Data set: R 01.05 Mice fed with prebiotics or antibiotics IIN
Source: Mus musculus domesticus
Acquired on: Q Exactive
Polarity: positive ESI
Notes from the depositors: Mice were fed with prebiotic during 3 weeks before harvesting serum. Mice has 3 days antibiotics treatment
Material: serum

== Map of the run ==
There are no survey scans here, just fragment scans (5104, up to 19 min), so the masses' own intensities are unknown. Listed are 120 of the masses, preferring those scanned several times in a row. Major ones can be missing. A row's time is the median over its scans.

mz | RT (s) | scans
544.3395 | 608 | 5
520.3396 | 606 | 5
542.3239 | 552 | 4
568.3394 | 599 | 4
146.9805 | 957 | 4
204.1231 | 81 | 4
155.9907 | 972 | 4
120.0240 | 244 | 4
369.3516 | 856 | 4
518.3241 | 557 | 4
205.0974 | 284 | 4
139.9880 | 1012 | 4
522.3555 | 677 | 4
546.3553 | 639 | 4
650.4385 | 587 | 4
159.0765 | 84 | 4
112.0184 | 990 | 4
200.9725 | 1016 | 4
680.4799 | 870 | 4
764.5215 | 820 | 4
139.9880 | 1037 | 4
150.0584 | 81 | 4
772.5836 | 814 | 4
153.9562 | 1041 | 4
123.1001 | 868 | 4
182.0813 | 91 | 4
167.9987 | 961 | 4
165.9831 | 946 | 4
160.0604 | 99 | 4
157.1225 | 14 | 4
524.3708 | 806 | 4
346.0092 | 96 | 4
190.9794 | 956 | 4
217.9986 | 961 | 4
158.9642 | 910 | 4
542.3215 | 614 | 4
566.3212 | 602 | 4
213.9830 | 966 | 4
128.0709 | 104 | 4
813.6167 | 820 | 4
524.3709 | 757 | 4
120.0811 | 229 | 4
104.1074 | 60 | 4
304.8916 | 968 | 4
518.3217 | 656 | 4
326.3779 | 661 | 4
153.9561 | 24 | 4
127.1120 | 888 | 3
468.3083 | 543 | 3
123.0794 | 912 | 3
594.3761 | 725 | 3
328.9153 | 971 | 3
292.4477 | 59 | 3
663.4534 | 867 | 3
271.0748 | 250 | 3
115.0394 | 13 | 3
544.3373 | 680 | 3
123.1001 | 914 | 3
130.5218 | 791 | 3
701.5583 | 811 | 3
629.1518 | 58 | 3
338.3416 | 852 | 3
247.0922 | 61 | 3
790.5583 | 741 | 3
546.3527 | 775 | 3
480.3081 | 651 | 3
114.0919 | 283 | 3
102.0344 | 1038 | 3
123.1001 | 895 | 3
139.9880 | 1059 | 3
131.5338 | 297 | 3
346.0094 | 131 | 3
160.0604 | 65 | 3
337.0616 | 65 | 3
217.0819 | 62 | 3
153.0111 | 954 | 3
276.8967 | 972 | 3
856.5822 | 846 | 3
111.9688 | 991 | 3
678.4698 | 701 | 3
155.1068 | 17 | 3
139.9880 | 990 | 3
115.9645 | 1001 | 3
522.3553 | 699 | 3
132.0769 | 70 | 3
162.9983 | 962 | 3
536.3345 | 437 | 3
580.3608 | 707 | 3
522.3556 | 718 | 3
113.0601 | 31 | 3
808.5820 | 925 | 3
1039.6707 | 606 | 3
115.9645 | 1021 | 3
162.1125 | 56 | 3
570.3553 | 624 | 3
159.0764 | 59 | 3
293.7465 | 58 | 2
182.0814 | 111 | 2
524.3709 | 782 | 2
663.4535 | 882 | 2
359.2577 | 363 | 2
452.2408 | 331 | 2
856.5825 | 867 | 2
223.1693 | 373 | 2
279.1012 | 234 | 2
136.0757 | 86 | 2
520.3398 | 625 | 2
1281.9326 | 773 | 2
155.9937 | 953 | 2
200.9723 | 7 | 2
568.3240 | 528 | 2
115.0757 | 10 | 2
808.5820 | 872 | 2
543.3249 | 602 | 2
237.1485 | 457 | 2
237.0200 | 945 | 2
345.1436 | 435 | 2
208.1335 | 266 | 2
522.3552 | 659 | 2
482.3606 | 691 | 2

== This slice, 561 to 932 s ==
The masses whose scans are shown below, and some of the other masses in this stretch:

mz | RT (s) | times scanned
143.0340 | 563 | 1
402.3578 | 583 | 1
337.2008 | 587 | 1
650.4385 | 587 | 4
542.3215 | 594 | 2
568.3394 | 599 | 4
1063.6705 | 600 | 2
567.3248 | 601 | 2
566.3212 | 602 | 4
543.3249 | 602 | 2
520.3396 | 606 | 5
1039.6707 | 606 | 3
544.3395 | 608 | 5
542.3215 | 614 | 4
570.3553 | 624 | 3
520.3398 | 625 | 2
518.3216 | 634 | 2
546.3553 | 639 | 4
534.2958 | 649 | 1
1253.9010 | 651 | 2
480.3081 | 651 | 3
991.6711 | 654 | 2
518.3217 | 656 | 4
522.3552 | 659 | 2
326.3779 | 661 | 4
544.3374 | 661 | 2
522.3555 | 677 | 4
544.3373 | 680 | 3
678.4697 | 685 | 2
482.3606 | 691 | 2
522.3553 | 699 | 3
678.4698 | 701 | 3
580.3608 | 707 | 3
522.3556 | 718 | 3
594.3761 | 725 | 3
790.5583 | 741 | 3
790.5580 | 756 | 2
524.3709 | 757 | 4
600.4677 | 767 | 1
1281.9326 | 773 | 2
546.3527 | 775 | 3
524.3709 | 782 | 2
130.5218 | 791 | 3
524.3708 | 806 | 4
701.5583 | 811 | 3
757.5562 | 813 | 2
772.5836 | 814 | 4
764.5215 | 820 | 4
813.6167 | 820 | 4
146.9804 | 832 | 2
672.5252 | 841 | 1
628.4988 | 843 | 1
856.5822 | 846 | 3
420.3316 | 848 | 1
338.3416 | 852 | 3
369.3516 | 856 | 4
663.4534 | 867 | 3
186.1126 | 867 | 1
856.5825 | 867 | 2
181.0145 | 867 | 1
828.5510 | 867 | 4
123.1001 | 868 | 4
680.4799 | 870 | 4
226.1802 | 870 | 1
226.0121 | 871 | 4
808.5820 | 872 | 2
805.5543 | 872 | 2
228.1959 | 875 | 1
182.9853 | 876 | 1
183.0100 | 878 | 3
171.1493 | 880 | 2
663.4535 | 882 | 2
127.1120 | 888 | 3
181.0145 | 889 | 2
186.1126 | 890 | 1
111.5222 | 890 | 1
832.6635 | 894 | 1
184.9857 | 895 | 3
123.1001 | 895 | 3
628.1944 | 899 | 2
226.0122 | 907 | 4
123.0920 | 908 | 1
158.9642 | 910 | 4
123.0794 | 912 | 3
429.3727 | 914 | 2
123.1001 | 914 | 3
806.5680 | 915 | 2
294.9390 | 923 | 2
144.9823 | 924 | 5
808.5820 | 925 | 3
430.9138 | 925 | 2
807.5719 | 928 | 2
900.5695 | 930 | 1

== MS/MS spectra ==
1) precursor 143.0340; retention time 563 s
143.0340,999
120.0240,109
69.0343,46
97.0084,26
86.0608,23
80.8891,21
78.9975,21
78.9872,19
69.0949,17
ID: Mass differences fit C2H2O3 to 69.0343. Small ions: 69.0343 C4H5O+.

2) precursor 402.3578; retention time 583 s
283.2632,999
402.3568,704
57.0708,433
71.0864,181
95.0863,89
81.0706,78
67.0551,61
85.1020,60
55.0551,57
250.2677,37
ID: Small ions: 95.0863 C7H11+, 85.1020 C6H13+, 81.0706 C6H9+, 71.0864 C5H11+, 67.0551 C5H7+, 57.0708 C4H9+.

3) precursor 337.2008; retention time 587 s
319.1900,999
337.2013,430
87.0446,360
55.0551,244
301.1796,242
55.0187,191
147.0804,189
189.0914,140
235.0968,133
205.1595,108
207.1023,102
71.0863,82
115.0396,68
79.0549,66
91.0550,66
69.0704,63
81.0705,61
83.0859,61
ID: Ion formula C19H29O5+; adduct and structure open.
Assigned peaks: 337.2013 = C19H29O5+ (precursor); 235.0968 = C13H15O4+; 207.1023 = C12H15O3+; 205.1595 = C14H21O+; 189.0914 = C12H13O2+; 147.0804 = C10H11O+; 115.0396 = C5H7O3+; 91.0550 = C7H7+; 87.0446 = C4H7O2+; 83.0859 = C6H11+; 81.0705 = C6H9+; 79.0549 = C6H7+; 71.0863 = C5H11+; 69.0704 = C5H9+; 55.0551 = C4H7+; 55.0187 = C3H3O+

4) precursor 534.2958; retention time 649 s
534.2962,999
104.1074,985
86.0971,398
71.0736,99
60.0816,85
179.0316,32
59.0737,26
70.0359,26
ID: Tentatively the lipid LPC 16:0 (C24H50NO7P, [M+K]+). A better scan would help confirm this.
Assigned peaks: 534.2962 = C24H50KNO7P+ (precursor); 104.1074 = C5H14NO+; 86.0971 = C5H12N+; 60.0816 = C3H10N+

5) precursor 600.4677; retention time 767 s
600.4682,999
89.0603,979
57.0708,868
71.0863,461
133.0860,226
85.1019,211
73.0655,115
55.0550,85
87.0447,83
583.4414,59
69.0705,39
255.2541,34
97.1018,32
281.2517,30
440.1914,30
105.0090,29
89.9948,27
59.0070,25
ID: Likely Polidocanol, CCCCCCCCCCCCOCCOCCOCCOCCOCCOCCOCCOCCOCCO or a close isomer (C30H62O10, [M+NH4]+).
Assigned peaks: 600.4682 = C30H66NO10+ (precursor); 133.0860 = C6H13O3+; 89.0603 = C4H9O2+; 87.0447 = C4H7O2+; 85.1019 = C6H13+; 73.0655 = C4H9O+; 71.0863 = C5H11+; 57.0708 = C4H9+; 55.0550 = C4H7+

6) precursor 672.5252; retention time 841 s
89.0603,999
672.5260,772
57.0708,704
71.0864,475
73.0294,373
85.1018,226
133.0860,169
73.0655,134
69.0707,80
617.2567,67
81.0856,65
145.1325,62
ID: Ion C34H74NO11+, likely [M+NH4]+ of C34H70O11; structure open.
Assigned peaks: 672.5260 = C34H74NO11+ (precursor); 133.0860 = C6H13O3+; 89.0603 = C4H9O2+; 85.1018 = C6H13+; 73.0655 = C4H9O+; 73.0294 = C3H5O2+; 71.0864 = C5H11+; 69.0707 = C5H9+; 57.0708 = C4H9+
Chance of each structure for C34H70O11 [M+NH4]+: CCCCCCCCCCCCCCOCCOCCOCCOCCOCCOCCOCCOCCOCCOCCO 0.46; CCCCCCCCCCCCOCCOCCOCCOCCOCCOCCOCCOCCOCCOCCOCC 0.09; something else 0.45

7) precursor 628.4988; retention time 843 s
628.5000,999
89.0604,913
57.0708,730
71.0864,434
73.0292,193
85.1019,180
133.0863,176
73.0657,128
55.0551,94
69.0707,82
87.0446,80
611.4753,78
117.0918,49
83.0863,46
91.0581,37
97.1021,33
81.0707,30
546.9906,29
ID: [M+NH4]+ of C32H66O10; a weak lead is CCCCCCCCCCCCCCOCCOCCOCCOCCOCCOCCOCCOCCOCCO or something close to it. Likely class: Organooxygen compounds.
Assigned peaks: 628.5000 = C32H70NO10+ (precursor); 611.4753 = C32H67O10+ (loss of NH3); 133.0863 = C6H13O3+; 117.0918 = C6H13O2+; 89.0604 = C4H9O2+; 87.0446 = C4H7O2+; 85.1019 = C6H13+; 83.0863 = C6H11+; 73.0657 = C4H9O+; 73.0292 = C3H5O2+; 71.0864 = C5H11+; 69.0707 = C5H9+; 57.0708 = C4H9+; 55.0551 = C4H7+

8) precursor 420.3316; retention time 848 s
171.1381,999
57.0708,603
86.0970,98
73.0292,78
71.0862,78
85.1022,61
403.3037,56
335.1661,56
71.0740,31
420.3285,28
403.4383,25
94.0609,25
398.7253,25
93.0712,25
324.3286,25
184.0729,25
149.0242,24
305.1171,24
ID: [M+NH4]+ of C22H42O6; best candidate, uncertain: Triethylene glycol bis(2-ethylhexanoate), CCCCC(CC)C(=O)OCCOCCOCCOC(=O)C(CC)CCCC.
Assigned peaks: 171.1381 = C10H19O2+; 85.1022 = C6H13+; 73.0292 = C3H5O2+; 71.0862 = C5H11+; 57.0708 = C4H9+
Chance of each structure for C22H42O6 [M+NH4]+: Triethylene glycol bis(2-ethylhexanoate), CCCCC(CC)C(=O)OCCOCCOCCOC(=O)C(CC)CCCC 0.64; something else 0.36

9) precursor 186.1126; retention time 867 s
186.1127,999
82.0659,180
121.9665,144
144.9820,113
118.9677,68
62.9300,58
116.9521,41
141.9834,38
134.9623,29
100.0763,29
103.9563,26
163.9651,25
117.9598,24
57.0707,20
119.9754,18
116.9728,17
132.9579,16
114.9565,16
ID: Reads as inorganic or metal-containing ion. A better scan would help confirm this.

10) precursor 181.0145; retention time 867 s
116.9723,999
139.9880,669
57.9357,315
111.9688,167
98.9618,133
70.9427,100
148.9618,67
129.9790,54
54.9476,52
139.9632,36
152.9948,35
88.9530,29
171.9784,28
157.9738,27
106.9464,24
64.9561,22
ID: Reads as inorganic or metal-containing ion.

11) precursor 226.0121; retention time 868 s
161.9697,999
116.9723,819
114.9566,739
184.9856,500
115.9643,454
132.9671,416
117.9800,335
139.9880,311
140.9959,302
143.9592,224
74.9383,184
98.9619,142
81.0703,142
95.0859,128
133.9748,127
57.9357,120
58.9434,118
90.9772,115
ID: Reads as inorganic or metal-containing ion.

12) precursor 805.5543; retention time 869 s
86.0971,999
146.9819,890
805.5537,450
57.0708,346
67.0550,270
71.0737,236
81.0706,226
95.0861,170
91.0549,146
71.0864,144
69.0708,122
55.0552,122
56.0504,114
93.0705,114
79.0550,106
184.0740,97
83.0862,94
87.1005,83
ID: Likely the lipid PC 36:4 (C44H80NO8P, [M+Na]+). What was isolated is the M+1 isotope of that ion.

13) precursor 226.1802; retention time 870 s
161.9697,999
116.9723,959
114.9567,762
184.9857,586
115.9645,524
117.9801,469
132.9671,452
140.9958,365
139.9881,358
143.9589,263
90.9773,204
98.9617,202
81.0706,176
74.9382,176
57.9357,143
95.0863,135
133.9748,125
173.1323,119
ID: Best ion formula, uncertain: C13H24NO2+. The call may need more than this one scan. Much of the strong signal is not assigned to this ion.

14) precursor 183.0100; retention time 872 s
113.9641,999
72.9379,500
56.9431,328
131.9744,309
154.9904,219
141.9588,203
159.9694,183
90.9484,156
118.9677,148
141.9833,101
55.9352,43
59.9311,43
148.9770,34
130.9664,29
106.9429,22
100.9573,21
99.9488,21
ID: Reads as inorganic or metal-containing ion.

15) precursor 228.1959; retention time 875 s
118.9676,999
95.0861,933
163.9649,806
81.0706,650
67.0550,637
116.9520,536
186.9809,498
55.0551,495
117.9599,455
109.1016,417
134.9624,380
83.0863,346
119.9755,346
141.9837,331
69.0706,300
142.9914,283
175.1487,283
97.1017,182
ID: Ion formula C13H26NO2+; adduct and structure open. A better scan would help confirm this. Much of the strong signal is not assigned to this ion.

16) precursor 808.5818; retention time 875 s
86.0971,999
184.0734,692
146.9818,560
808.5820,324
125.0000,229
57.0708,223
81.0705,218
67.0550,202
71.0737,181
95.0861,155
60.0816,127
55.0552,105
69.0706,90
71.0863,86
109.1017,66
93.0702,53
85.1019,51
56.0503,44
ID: Best ion formula, uncertain: C44H84NNaO8P+. Likely class: Glycerophospholipids.
Assigned peaks: 808.5820 = C44H84NNaO8P+ (precursor); 146.9818 = C2H5NaO4P+; 109.1017 = C8H13+; 95.0861 = C7H11+; 93.0702 = C7H9+; 86.0971 = C5H12N+; 85.1019 = C6H13+; 81.0705 = C6H9+; 71.0863 = C5H11+; 69.0706 = C5H9+; 67.0550 = C5H7+; 60.0816 = C3H10N+; 57.0708 = C4H9+; 56.0503 = C3H6N+; 55.0552 = C4H7+

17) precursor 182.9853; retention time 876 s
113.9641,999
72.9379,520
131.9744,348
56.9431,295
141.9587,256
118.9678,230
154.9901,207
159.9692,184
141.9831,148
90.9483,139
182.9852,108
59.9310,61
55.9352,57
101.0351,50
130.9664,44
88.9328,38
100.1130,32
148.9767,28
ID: Reads as inorganic or metal-containing ion.

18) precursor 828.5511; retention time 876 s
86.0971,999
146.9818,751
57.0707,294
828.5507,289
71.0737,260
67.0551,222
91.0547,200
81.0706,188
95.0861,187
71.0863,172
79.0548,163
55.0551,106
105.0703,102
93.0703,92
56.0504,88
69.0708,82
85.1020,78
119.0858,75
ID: Likely the lipid PC 38:6 (C46H80NO8P, [M+Na]+).
Assigned peaks: 828.5507 = C46H80NNaO8P+ (precursor); 146.9818 = C2H5NaO4P+; 119.0858 = C9H11+; 105.0703 = C8H9+; 95.0861 = C7H11+; 93.0703 = C7H9+; 91.0547 = C7H7+; 86.0971 = C5H12N+; 85.1020 = C6H13+; 81.0706 = C6H9+; 79.0548 = C6H7+; 71.0863 = C5H11+; 69.0708 = C5H9+; 67.0551 = C5H7+; 57.0707 = C4H9+; 56.0504 = C3H6N+; 55.0551 = C4H7+

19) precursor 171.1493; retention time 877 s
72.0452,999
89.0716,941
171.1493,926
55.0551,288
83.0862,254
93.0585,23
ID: Ion C9H19N2O+, likely [M+H]+ of C9H18N2O; structure open.
Assigned peaks: 171.1493 = C9H19N2O+ (precursor); 89.0716 = C3H9N2O+ (loss of C6H10); 83.0862 = C6H11+ (loss of C3H8N2O); 72.0452 = C3H6NO+ (loss of C6H13N); 55.0551 = C4H7+
Chance of each structure for C9H18N2O [M+H]+: 3-Cyclohexyl-1,1-dimethylurea, CN(C)C(=O)NC1CCCCC1 0.28; something else 0.72

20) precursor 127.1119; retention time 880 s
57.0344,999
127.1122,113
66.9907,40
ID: Best ion formula, uncertain: C8H15O+. A better scan would help confirm this.
Assigned peaks: 127.1122 = C8H15O+ (precursor); 57.0344 = C3H5O+ (loss of C5H10)

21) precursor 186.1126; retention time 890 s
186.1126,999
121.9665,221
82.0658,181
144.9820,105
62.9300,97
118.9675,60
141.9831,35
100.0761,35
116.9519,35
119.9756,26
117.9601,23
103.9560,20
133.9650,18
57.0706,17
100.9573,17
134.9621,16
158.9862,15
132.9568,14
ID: Reads as inorganic or metal-containing ion. A better scan would help confirm this.

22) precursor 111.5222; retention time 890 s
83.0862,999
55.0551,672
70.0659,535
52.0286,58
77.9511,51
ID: No confident match or formula.

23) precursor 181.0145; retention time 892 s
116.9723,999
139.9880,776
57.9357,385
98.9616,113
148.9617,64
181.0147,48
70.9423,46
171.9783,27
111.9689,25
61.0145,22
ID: Reads as inorganic or metal-containing ion.

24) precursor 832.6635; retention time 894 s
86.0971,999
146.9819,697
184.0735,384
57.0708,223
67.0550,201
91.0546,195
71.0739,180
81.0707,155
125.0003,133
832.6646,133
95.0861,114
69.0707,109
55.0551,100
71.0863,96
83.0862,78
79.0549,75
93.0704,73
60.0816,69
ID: Small ions: 95.0861 C7H11+, 93.0704 C7H9+, 91.0546 C7H7+, 86.0971 C5H12N+, 83.0862 C6H11+, 81.0707 C6H9+, 79.0549 C6H7+, 71.0863 C5H11+, 69.0707 C5H9+, 67.0550 C5H7+, 60.0816 C3H10N+, 57.0708 C4H9+. Often a marker: 91.0546 (benzyl or tropylium); isomers are possible.

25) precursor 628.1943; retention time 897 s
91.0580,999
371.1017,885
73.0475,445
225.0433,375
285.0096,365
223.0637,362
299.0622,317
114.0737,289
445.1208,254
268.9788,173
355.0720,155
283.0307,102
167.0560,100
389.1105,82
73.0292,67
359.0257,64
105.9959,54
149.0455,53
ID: Reads as siloxane background ion.

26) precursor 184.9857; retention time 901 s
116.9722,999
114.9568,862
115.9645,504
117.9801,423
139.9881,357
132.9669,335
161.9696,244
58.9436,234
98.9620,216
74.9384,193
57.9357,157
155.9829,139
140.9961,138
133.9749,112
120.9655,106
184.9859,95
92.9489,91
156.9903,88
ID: Reads as inorganic or metal-containing ion.

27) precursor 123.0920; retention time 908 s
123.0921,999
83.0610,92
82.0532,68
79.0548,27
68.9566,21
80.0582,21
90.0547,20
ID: Small ions: 83.0610 C4H7N2+, 79.0548 C6H7+. Candidate ion formulas, none certain: C7H11N2+ 0.43.

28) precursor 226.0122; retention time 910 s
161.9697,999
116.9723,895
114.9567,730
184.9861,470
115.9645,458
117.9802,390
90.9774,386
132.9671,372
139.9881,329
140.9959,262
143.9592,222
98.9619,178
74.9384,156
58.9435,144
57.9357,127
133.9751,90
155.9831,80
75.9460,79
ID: Reads as inorganic or metal-containing ion.

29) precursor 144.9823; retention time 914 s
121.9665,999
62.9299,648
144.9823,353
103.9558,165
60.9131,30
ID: Reads as inorganic or metal-containing ion. A better scan would help confirm this.

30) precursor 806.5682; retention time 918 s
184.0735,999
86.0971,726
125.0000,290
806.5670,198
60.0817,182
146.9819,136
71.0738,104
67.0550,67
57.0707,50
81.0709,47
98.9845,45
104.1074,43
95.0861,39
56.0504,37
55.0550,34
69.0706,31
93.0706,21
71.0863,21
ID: Likely the lipid PC 38:6 (C46H80NO8P, [M+H]+).
Assigned peaks: 806.5670 = C46H81NO8P+ (precursor); 184.0735 = C5H15NO4P+; 125.0000 = C2H6O4P+; 104.1074 = C5H14NO+; 98.9845 = H4O4P+; 86.0971 = C5H12N+; 81.0709 = C6H9+; 67.0550 = C5H7+; 60.0817 = C3H10N+; 57.0707 = C4H9+

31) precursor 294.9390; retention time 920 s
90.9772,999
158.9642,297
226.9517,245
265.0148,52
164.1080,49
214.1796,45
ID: Reads as salt cluster ion.

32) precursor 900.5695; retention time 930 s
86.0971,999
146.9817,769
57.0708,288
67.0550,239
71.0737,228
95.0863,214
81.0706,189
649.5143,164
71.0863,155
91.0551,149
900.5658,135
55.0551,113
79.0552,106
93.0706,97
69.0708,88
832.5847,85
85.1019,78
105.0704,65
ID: Small ions: 105.0704 C8H9+, 95.0863 C7H11+, 93.0706 C7H9+, 91.0551 C7H7+, 86.0971 C5H12N+, 85.1019 C6H13+, 81.0706 C6H9+, 79.0552 C6H7+, 71.0863 C5H11+, 67.0550 C5H7+.

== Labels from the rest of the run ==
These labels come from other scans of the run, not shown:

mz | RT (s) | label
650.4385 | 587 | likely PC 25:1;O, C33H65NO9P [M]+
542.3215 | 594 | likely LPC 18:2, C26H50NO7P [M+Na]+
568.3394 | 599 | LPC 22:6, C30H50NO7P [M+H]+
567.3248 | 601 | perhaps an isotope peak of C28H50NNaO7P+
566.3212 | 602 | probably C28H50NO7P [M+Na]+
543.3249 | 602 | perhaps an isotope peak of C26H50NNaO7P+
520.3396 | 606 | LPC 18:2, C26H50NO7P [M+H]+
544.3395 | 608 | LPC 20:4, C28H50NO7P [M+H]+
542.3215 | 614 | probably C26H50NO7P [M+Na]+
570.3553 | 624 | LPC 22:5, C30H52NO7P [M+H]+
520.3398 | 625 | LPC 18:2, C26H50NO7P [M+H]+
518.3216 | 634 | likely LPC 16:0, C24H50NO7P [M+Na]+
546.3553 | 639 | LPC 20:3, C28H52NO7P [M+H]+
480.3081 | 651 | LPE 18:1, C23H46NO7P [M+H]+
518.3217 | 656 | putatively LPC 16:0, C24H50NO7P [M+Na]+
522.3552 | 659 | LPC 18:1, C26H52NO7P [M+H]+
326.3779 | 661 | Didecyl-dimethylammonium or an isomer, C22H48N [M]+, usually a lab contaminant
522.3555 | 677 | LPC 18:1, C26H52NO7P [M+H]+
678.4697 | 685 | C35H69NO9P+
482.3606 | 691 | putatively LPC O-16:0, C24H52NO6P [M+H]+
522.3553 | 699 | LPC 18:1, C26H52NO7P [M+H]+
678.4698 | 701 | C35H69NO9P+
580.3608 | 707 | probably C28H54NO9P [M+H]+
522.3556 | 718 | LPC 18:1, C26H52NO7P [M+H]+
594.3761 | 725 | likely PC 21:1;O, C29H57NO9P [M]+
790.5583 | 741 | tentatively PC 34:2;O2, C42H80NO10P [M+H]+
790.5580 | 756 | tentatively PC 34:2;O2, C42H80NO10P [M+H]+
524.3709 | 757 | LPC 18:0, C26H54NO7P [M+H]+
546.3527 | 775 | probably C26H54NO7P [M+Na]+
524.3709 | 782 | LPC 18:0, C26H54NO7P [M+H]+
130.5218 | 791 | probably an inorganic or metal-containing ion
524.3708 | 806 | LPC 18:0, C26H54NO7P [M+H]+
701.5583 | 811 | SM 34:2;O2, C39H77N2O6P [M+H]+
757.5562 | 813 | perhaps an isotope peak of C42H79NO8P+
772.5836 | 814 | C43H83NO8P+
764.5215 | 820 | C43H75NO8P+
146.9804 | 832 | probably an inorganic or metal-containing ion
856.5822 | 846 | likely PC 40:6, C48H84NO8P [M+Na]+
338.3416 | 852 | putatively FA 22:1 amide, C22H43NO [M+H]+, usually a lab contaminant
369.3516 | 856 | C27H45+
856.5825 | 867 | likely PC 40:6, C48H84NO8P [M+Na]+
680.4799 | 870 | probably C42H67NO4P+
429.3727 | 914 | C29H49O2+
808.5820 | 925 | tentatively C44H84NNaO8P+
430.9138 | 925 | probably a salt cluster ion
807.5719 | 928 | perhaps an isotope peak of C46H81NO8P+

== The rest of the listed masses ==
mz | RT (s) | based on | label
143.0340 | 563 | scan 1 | unassigned
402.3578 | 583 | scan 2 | unassigned
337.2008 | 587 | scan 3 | C19H29O5+
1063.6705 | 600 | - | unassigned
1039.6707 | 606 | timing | probably [2M+H]+ of the molecule that gives 520.3396 (LPC 18:2)
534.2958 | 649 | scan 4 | tentatively LPC 16:0, C24H50NO7P [M+K]+
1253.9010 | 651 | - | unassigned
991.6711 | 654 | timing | probably [2M+H]+ of the molecule that gives 518.3217 (putatively LPC 16:0)
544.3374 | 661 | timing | probably [M+Na]+ of the molecule that gives 522.3552 (LPC 18:1)
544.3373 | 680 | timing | probably [M+Na]+ of the molecule that gives 522.3555 (LPC 18:1)
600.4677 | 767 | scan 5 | likely Polidocanol or an isomer, C30H62O10 [M+NH4]+, usually a lab contaminant
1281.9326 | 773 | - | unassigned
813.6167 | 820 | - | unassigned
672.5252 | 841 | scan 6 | probably C34H70O11 [M+NH4]+
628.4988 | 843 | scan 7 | tentatively CCCCCCCCCCCCCCOCCOCCOCCOCCOCCOCCOCCOCCOCCO or an isomer, C32H66O10 [M+NH4]+, usually a lab contaminant
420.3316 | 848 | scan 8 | tentatively Triethylene glycol bis(2-ethylhexanoate), C22H42O6 [M+NH4]+, usually a lab contaminant
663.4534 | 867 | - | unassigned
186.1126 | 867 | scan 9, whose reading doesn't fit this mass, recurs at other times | unassigned (perhaps background, or a peak's tail)
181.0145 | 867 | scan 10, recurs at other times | probably an inorganic or metal-containing ion (perhaps background, or a peak's tail)
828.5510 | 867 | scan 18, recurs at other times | likely PC 38:6, C46H80NO8P [M+Na]+ (perhaps background, or a peak's tail)
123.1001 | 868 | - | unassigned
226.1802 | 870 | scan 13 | tentatively C13H24NO2+ (the spectrum may be mixed)
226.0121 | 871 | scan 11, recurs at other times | probably an inorganic or metal-containing ion (perhaps background, or a peak's tail)
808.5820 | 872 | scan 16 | tentatively C44H84NNaO8P+
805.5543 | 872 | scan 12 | perhaps an isotope peak of C44H80NNaO8P+
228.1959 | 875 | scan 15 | probably C13H26NO2+ (the spectrum may be mixed)
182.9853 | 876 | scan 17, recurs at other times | probably an inorganic or metal-containing ion (perhaps background, or a peak's tail)
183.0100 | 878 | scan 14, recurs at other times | probably an inorganic or metal-containing ion (perhaps background, or a peak's tail)
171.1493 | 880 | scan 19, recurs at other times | probably C9H18N2O [M+H]+ (perhaps background, or a peak's tail)
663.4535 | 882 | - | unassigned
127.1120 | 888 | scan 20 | tentatively C8H15O+
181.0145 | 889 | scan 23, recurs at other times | probably an inorganic or metal-containing ion (perhaps background, or a peak's tail)
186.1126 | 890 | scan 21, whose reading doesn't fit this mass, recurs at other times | unassigned (perhaps background, or a peak's tail)
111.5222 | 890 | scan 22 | unassigned
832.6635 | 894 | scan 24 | unassigned
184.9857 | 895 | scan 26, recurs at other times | probably an inorganic or metal-containing ion (perhaps background, or a peak's tail)
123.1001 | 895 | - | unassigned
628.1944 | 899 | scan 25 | probably a siloxane background ion
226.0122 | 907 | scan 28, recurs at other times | probably an inorganic or metal-containing ion (perhaps background, or a peak's tail)
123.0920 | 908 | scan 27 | unassigned
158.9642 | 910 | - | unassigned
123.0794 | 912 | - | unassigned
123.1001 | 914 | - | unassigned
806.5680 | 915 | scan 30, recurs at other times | likely PC 38:6, C46H80NO8P [M+H]+ (perhaps background, or a peak's tail)
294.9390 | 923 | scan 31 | probably a salt cluster ion
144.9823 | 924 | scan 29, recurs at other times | probably an inorganic or metal-containing ion (perhaps background, or a peak's tail)
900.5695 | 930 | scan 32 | unassigned

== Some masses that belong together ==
- At 606 s, 2 masses probably come from one molecule, LPC 18:2 (C26H50NO7P): 520.3396 [M+H]+ and 1039.6707 [2M+H]+.
- At 656 s, 2 masses probably come from one molecule, putatively LPC 16:0 (C24H50NO7P): 518.3217 [M+Na]+ and 991.6711 [2M+H]+.
- At 659 s, 2 masses probably come from one molecule, LPC 18:1 (C26H52NO7P): 522.3552 [M+H]+ and 544.3374 [M+Na]+.
- At 677 s, 2 masses probably come from one molecule, LPC 18:1 (C26H52NO7P): 522.3555 [M+H]+ and 544.3373 [M+Na]+.